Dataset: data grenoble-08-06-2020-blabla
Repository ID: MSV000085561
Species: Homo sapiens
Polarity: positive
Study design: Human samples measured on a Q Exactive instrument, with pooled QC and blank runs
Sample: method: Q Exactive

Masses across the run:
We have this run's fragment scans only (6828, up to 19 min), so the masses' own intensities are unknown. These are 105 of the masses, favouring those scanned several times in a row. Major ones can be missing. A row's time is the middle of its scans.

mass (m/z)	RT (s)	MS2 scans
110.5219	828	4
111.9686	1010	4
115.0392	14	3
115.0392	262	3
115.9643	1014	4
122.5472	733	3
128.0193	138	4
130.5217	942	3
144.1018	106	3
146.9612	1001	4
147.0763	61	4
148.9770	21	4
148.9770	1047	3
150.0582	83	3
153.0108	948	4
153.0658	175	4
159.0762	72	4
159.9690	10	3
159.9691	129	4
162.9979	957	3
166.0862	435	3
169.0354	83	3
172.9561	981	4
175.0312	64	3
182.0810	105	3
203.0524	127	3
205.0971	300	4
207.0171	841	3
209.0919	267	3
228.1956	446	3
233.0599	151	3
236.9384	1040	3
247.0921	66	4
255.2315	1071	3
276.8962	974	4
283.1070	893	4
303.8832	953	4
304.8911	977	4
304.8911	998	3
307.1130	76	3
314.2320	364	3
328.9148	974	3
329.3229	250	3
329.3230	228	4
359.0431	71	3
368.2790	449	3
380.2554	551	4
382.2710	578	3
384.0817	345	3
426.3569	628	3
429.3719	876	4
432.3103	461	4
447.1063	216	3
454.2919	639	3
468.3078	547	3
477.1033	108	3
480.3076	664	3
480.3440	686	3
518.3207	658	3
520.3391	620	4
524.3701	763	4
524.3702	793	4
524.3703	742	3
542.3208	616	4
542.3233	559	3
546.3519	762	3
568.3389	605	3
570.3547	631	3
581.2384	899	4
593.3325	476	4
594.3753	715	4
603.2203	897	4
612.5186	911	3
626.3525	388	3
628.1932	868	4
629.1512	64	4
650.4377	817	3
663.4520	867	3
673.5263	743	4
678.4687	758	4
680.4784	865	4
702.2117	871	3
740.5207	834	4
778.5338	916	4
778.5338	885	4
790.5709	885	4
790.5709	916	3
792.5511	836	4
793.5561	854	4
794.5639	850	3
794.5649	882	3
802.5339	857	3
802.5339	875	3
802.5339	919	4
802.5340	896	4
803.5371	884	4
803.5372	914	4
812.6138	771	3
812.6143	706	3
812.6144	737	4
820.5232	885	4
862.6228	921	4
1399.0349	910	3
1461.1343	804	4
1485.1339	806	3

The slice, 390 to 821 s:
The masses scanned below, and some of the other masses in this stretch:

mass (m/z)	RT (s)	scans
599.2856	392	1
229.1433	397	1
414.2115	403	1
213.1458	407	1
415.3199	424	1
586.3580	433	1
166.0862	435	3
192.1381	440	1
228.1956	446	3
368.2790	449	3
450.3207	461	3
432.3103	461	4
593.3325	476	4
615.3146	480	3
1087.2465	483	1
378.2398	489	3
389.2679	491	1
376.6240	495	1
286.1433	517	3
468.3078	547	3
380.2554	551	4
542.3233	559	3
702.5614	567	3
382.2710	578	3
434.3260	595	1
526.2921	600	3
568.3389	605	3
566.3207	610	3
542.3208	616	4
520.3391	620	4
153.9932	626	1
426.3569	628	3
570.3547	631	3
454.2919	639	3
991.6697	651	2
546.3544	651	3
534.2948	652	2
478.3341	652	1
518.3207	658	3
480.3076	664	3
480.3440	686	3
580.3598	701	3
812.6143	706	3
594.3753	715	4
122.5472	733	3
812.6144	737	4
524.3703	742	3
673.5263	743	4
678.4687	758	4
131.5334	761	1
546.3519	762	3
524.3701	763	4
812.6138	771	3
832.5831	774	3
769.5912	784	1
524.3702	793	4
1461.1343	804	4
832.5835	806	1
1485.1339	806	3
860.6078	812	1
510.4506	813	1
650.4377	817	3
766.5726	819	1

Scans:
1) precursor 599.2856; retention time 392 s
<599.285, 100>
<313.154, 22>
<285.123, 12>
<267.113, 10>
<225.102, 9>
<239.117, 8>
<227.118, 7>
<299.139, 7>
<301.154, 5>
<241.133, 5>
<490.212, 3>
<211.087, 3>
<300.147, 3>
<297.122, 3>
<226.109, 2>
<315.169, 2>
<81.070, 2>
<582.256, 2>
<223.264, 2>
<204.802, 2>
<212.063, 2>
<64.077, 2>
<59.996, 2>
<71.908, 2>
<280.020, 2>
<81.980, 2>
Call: Likely formula C34H38N4O6 ([M+H]+, ion C34H39N4O6+).
Peak assignments:
  81.070 C6H9+
  211.087 C13H11N2O+
  227.118 C14H15N2O+
  239.117 C15H15N2O+
  241.133 C15H17N2O+
  267.113 C16H15N2O2+
  297.122 C14H19NO6+•
  299.139 C17H19N2O3+
  300.147 C17H20N2O3+•
  301.154 C17H21N2O3+
  313.154 C18H21N2O3+
  490.212 C31H28N3O3+
  599.285 C34H39N4O6+ (precursor)

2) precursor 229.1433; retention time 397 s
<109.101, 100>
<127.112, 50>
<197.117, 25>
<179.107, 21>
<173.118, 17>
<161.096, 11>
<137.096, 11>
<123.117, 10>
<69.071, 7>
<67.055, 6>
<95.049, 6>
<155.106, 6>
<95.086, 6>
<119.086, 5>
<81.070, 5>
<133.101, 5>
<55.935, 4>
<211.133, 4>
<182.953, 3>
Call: Likely formula C12H20O4 ([M+H]+, ion C12H21O4+). Class: Keto acids and derivatives.
Peak assignments:
  67.055 C5H7+ loss of C7H14O4
  69.071 C5H9+ loss of C7H12O4
  81.070 C6H9+ loss of C6H12O4
  95.049 C6H7O+ loss of C6H14O3
  95.086 C7H11+ loss of C5H10O4
  109.101 C8H13+ loss of C4H8O4
  119.086 C9H11+
  123.117 C9H15+ loss of C3H6O4
  127.112 C8H15O+ loss of C4H6O3
  133.101 C10H13+
  137.096 C9H13O+ loss of C3H8O3
  155.106 C9H15O2+ loss of C3H6O2
  161.096 C11H13O+
  173.118 C9H17O3+ loss of C3H4O
  179.107 C11H15O2+
  197.117 C11H17O3+ loss of CH4O

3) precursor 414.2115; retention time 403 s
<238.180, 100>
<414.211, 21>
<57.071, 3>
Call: Tentative composition C20H32NO8+.

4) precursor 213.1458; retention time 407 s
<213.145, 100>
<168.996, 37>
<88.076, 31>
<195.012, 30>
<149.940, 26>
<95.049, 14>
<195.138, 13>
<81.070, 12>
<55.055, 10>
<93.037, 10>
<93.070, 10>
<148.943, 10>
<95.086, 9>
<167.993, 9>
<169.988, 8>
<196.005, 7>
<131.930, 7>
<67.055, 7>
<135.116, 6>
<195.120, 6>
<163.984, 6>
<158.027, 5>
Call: Unassigned.

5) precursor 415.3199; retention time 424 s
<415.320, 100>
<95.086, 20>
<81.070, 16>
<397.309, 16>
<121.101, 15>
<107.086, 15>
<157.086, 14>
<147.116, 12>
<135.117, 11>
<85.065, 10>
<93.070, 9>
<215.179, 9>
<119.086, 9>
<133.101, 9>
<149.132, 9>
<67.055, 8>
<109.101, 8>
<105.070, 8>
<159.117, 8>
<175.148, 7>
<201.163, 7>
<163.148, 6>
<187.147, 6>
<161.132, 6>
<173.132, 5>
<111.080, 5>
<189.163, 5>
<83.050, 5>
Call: Composition C27H43O3+; not identified further.
Peak assignments:
  67.055 C5H7+
  81.070 C6H9+
  83.050 C5H7O+
  85.065 C5H9O+
  93.070 C7H9+
  95.086 C7H11+
  105.070 C8H9+
  107.086 C8H11+
  109.101 C8H13+
  111.080 C7H11O+
  119.086 C9H11+
  121.101 C9H13+
  133.101 C10H13+
  135.117 C10H15+
  147.116 C11H15+
  149.132 C11H17+
  157.086 C8H13O3+
  159.117 C12H15+
  161.132 C12H17+
  163.148 C12H19+
  173.132 C13H17+
  175.148 C13H19+
  189.163 C14H21+
  201.163 C15H21+
  215.179 C16H23+
  415.320 C27H43O3+ (precursor)

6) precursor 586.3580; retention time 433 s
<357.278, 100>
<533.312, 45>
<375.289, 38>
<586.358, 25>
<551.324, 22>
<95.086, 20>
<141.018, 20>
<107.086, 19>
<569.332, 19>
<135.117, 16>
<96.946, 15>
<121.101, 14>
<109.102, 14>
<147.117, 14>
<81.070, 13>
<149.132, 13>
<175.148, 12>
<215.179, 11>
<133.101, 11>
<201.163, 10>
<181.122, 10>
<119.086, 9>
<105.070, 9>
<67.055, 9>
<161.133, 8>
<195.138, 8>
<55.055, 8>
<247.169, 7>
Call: Composition C30H52NO10+; not identified further.
Peak assignments:
  55.055 C4H7+
  67.055 C5H7+
  81.070 C6H9+
  95.086 C7H11+
  105.070 C8H9+
  107.086 C8H11+
  109.102 C8H13+
  119.086 C9H11+
  121.101 C9H13+
  133.101 C10H13+
  135.117 C10H15+
  141.018 C6H5O4+
  147.117 C11H15+
  149.132 C11H17+
  161.133 C12H17+
  175.148 C13H19+
  181.122 C11H17O2+
  195.138 C12H19O2+
  201.163 C15H21+
  215.179 C16H23+
  247.169 C16H23O2+
  357.278 C24H37O2+
  375.289 C24H39O3+
  533.312 C30H45O8+ loss of 2 H2O + NH3
  551.324 C30H47O9+ loss of H2O + NH3
  569.332 C30H49O10+ loss of NH3
  586.358 C30H52NO10+ (precursor)

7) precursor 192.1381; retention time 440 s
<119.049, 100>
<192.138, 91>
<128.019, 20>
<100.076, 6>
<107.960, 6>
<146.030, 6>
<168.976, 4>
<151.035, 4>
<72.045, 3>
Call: Composition C12H18NO+; not identified further.
Peak assignments:
  100.076 C5H10NO+ loss of C7H8
  119.049 C8H7O+ loss of C4H11N
  192.138 C12H18NO+ (precursor)

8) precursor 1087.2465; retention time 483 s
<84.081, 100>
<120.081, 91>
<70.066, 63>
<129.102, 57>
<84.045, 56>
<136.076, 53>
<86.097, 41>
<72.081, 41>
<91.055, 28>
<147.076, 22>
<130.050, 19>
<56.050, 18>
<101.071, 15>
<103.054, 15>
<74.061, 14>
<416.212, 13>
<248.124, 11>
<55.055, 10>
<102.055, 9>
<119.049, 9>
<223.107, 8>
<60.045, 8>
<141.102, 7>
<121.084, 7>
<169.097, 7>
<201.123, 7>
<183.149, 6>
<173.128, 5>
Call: Fragments with one fitting formula: 141.102 C7H13N2O+, 136.076 C8H10NO+, 130.050 C5H8NO3+, 129.102 C6H13N2O+, 120.081 C8H10N+, 103.054 C8H7+, 102.055 C4H8NO2+, 101.071 C4H9N2O+, 91.055 C7H7+, 86.097 C5H12N+, 84.081 C5H10N+, 84.045 C4H6NO+, 74.061 C3H8NO+, 72.081 C4H10N+, 70.066 C4H8N+. Possible markers: 136.076 (tyrosine immonium), 120.081 (phenylalanine immonium), 91.055 (benzyl or tropylium).

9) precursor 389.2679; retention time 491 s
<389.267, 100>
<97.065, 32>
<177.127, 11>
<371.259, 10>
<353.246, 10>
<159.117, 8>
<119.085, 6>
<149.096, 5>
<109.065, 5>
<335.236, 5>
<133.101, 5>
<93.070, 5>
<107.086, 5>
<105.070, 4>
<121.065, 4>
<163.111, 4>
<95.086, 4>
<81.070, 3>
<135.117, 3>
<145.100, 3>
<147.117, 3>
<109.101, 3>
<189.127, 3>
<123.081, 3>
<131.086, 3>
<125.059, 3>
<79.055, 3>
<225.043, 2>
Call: Composition C24H37O4+; not identified further.
Peak assignments:
  79.055 C6H7+
  81.070 C6H9+
  93.070 C7H9+
  95.086 C7H11+
  97.065 C6H9O+
  105.070 C8H9+
  107.086 C8H11+
  109.065 C7H9O+
  109.101 C8H13+
  119.085 C9H11+
  121.065 C8H9O+
  123.081 C8H11O+
  125.059 C7H9O2+
  131.086 C10H11+
  133.101 C10H13+
  135.117 C10H15+
  145.100 C11H13+
  147.117 C11H15+
  149.096 C10H13O+
  159.117 C12H15+
  163.111 C11H15O+
  177.127 C12H17O+
  189.127 C13H17O+
  371.259 C24H35O3+ loss of H2O
  389.267 C24H37O4+ (precursor)

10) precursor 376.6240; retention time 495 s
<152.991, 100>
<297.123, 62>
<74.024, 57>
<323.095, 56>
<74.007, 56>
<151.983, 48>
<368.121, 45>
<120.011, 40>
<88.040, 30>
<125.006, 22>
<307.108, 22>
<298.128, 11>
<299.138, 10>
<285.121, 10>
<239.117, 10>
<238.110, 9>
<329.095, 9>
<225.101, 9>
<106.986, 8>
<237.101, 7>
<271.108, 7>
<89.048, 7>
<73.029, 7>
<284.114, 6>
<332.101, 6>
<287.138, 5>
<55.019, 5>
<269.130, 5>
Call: Fragments with one fitting formula: 88.040 C3H6NO2+, 74.024 C2H4NO2+, 73.029 C3H5O2+.

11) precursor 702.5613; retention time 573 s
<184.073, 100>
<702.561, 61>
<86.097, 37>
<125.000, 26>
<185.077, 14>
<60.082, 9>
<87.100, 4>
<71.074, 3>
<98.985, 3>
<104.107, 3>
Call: Likely the lipid SM 34:2;O2 (C39H77N2O6P, [M+H]+). What was isolated is the M+1 isotope of that ion.

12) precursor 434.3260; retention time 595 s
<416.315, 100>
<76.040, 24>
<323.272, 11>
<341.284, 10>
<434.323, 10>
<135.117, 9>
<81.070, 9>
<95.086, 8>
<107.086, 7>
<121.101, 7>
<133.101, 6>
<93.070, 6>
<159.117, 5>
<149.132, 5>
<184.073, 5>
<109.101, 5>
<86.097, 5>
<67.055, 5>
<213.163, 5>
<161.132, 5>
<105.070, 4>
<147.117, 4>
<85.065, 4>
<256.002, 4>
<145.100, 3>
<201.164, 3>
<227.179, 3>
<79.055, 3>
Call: [M+H]+ of Glycolithocholic acid (C26H43NO4); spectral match. CC(CCC(=O)NCC(=O)O)C1CCC2C3CCC4CC(O)CCC4(C)C3CCC12C.
Peak assignments:
  67.055 C5H7+
  76.040 C2H6NO2+
  79.055 C6H7+
  81.070 C6H9+
  85.065 C5H9O+
  93.070 C7H9+
  95.086 C7H11+
  105.070 C8H9+
  107.086 C8H11+
  109.101 C8H13+
  121.101 C9H13+
  133.101 C10H13+
  135.117 C10H15+
  147.117 C11H15+
  149.132 C11H17+
  159.117 C12H15+
  161.132 C12H17+
  201.164 C15H21+
  227.179 C17H23+
  341.284 C24H37O+ loss of C2H7NO3
  434.323 C26H44NO4+ (precursor)

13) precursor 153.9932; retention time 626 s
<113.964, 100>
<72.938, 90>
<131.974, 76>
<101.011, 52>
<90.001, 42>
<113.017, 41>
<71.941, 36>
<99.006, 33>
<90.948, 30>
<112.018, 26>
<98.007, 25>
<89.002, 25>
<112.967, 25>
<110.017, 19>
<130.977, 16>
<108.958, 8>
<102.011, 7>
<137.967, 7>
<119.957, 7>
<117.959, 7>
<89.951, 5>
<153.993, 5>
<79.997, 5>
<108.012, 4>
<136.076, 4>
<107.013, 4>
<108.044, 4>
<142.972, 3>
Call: Likely inorganic or metal-containing ion.

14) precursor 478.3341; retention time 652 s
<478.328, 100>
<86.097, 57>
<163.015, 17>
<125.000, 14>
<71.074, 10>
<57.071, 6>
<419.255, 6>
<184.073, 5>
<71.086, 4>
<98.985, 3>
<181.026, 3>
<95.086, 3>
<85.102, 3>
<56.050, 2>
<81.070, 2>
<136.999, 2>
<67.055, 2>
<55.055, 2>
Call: Fragments with one fitting formula: 95.086 C7H11+, 86.097 C5H12N+, 71.086 C5H11+.

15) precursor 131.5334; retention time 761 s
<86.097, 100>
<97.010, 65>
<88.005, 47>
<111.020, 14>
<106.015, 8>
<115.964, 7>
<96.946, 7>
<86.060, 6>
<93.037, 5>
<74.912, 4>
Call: No annotation.

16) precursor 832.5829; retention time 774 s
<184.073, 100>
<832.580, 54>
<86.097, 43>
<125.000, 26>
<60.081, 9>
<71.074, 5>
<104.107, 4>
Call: Lipid: PC 40:7 (C48H82NO8P, [M+H]+).
Peak assignments:
  60.081 C3H10N+
  86.097 C5H12N+
  104.107 C5H14NO+
  125.000 C2H6O4P+
  184.073 C5H15NO4P+
  832.580 C48H83NO8P+ (precursor)

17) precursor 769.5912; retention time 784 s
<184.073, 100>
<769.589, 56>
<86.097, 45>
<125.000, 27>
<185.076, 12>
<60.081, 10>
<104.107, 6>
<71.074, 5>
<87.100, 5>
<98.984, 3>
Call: Likely the lipid PC O-36:4 (C44H82NO7P, [M+H]+). What was isolated is the M+1 isotope of that ion.

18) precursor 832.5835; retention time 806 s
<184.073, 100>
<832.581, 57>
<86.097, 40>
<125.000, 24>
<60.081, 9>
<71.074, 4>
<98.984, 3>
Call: phosphatidylcholine; PC 40:7; C48H82NO8P; [M+H]+.
Peak assignments:
  60.081 C3H10N+
  86.097 C5H12N+
  125.000 C2H6O4P+
  184.073 C5H15NO4P+
  832.581 C48H83NO8P+ (precursor)

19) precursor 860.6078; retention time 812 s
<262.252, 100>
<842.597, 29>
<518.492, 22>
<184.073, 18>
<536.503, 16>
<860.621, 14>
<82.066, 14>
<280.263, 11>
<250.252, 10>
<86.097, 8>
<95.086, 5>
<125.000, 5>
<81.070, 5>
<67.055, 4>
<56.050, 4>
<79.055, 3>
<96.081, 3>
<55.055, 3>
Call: Composition C46H86NO13+; not identified further.

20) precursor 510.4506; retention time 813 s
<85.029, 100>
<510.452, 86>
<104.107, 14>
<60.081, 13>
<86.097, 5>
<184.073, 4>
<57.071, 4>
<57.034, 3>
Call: Composition C31H60NO4+; not identified further.
Peak assignments:
  60.081 C3H10N+
  85.029 C4H5O2+
  86.097 C5H12N+
  104.107 C5H14NO+
  510.452 C31H60NO4+ (precursor)

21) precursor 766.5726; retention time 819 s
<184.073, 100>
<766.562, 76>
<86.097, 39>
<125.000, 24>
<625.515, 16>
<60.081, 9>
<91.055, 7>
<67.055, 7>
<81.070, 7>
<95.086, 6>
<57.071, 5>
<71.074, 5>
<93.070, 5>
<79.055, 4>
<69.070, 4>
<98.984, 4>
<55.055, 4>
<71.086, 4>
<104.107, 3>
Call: Composition C44H81NO7P+; not identified further.
Peak assignments:
  57.071 C4H9+
  60.081 C3H10N+
  67.055 C5H7+
  69.070 C5H9+
  79.055 C6H7+
  81.070 C6H9+
  86.097 C5H12N+
  91.055 C7H7+
  93.070 C7H9+
  95.086 C7H11+
  125.000 C2H6O4P+
  184.073 C5H15NO4P+

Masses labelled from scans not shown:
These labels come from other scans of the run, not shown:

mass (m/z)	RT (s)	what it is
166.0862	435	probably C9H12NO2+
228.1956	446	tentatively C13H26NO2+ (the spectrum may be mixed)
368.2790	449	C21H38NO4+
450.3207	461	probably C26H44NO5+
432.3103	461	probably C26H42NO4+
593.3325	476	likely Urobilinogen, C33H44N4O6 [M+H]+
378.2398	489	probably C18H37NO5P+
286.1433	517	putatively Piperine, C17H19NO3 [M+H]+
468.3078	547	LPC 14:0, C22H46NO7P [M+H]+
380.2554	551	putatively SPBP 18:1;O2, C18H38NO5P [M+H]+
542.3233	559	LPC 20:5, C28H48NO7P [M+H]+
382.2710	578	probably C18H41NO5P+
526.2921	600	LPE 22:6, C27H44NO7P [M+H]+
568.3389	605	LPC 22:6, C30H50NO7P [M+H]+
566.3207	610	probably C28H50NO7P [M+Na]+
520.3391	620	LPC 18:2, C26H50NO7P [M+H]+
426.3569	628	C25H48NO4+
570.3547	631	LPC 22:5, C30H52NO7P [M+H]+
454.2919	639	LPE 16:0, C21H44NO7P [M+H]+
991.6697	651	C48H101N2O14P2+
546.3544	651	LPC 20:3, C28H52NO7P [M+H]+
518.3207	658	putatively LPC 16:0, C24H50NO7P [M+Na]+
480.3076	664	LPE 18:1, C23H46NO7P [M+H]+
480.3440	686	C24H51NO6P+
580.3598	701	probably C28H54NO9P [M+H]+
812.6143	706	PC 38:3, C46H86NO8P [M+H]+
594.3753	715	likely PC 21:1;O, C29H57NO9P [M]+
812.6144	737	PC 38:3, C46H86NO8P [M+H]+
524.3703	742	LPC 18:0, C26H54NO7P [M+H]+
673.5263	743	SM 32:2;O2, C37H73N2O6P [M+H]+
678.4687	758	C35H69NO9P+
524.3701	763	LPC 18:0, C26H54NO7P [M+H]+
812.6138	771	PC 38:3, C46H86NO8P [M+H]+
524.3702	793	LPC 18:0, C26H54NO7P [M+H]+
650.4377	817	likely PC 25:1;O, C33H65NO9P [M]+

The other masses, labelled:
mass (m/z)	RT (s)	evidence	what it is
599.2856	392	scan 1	probably C34H38N4O6 [M+H]+
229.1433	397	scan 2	probably C12H20O4 [M+H]+
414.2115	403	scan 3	tentatively C20H32NO8+
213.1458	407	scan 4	not assigned
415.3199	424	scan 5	C27H43O3+
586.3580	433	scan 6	C30H52NO10+
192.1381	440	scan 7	C12H18NO+
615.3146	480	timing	probably [M+Na]+ of the molecule that gives 593.3325 (likely Urobilinogen)
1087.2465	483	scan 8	not assigned
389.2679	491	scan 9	C24H37O4+
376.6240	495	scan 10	not assigned
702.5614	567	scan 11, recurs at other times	perhaps an isotope peak of C39H78N2O6P+ (perhaps background, or a peak's tail)
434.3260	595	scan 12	putatively Glycolithocholic acid, C26H43NO4 [M+H]+
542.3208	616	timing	probably [M+Na]+ of the molecule that gives 520.3391 (LPC 18:2)
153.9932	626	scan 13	probably an inorganic or metal-containing ion
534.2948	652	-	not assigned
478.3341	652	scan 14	not assigned
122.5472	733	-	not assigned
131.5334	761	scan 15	not assigned
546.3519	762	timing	probably [M+Na]+ of the molecule that gives 524.3701 (LPC 18:0)
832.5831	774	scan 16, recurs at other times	PC 40:7, C48H82NO8P [M+H]+ (perhaps background, or a peak's tail)
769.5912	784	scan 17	perhaps an isotope peak of C44H83NO7P+
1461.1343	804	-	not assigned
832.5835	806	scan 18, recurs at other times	PC 40:7, C48H82NO8P [M+H]+ (perhaps background, or a peak's tail)
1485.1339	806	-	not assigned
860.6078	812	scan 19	probably C46H86NO13+
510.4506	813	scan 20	C31H60NO4+
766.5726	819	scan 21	C44H81NO7P+

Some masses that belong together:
- At 476 s, 2 masses probably come from one molecule, likely Urobilinogen (C33H44N4O6): 593.3325 [M+H]+ and 615.3146 [M+Na]+.
- At 620 s, 2 masses probably come from one molecule, LPC 18:2 (C26H50NO7P): 520.3391 [M+H]+ and 542.3208 [M+Na]+.
- At 763 s, 2 masses probably come from one molecule, LPC 18:0 (C26H54NO7P): 524.3701 [M+H]+ and 546.3519 [M+Na]+.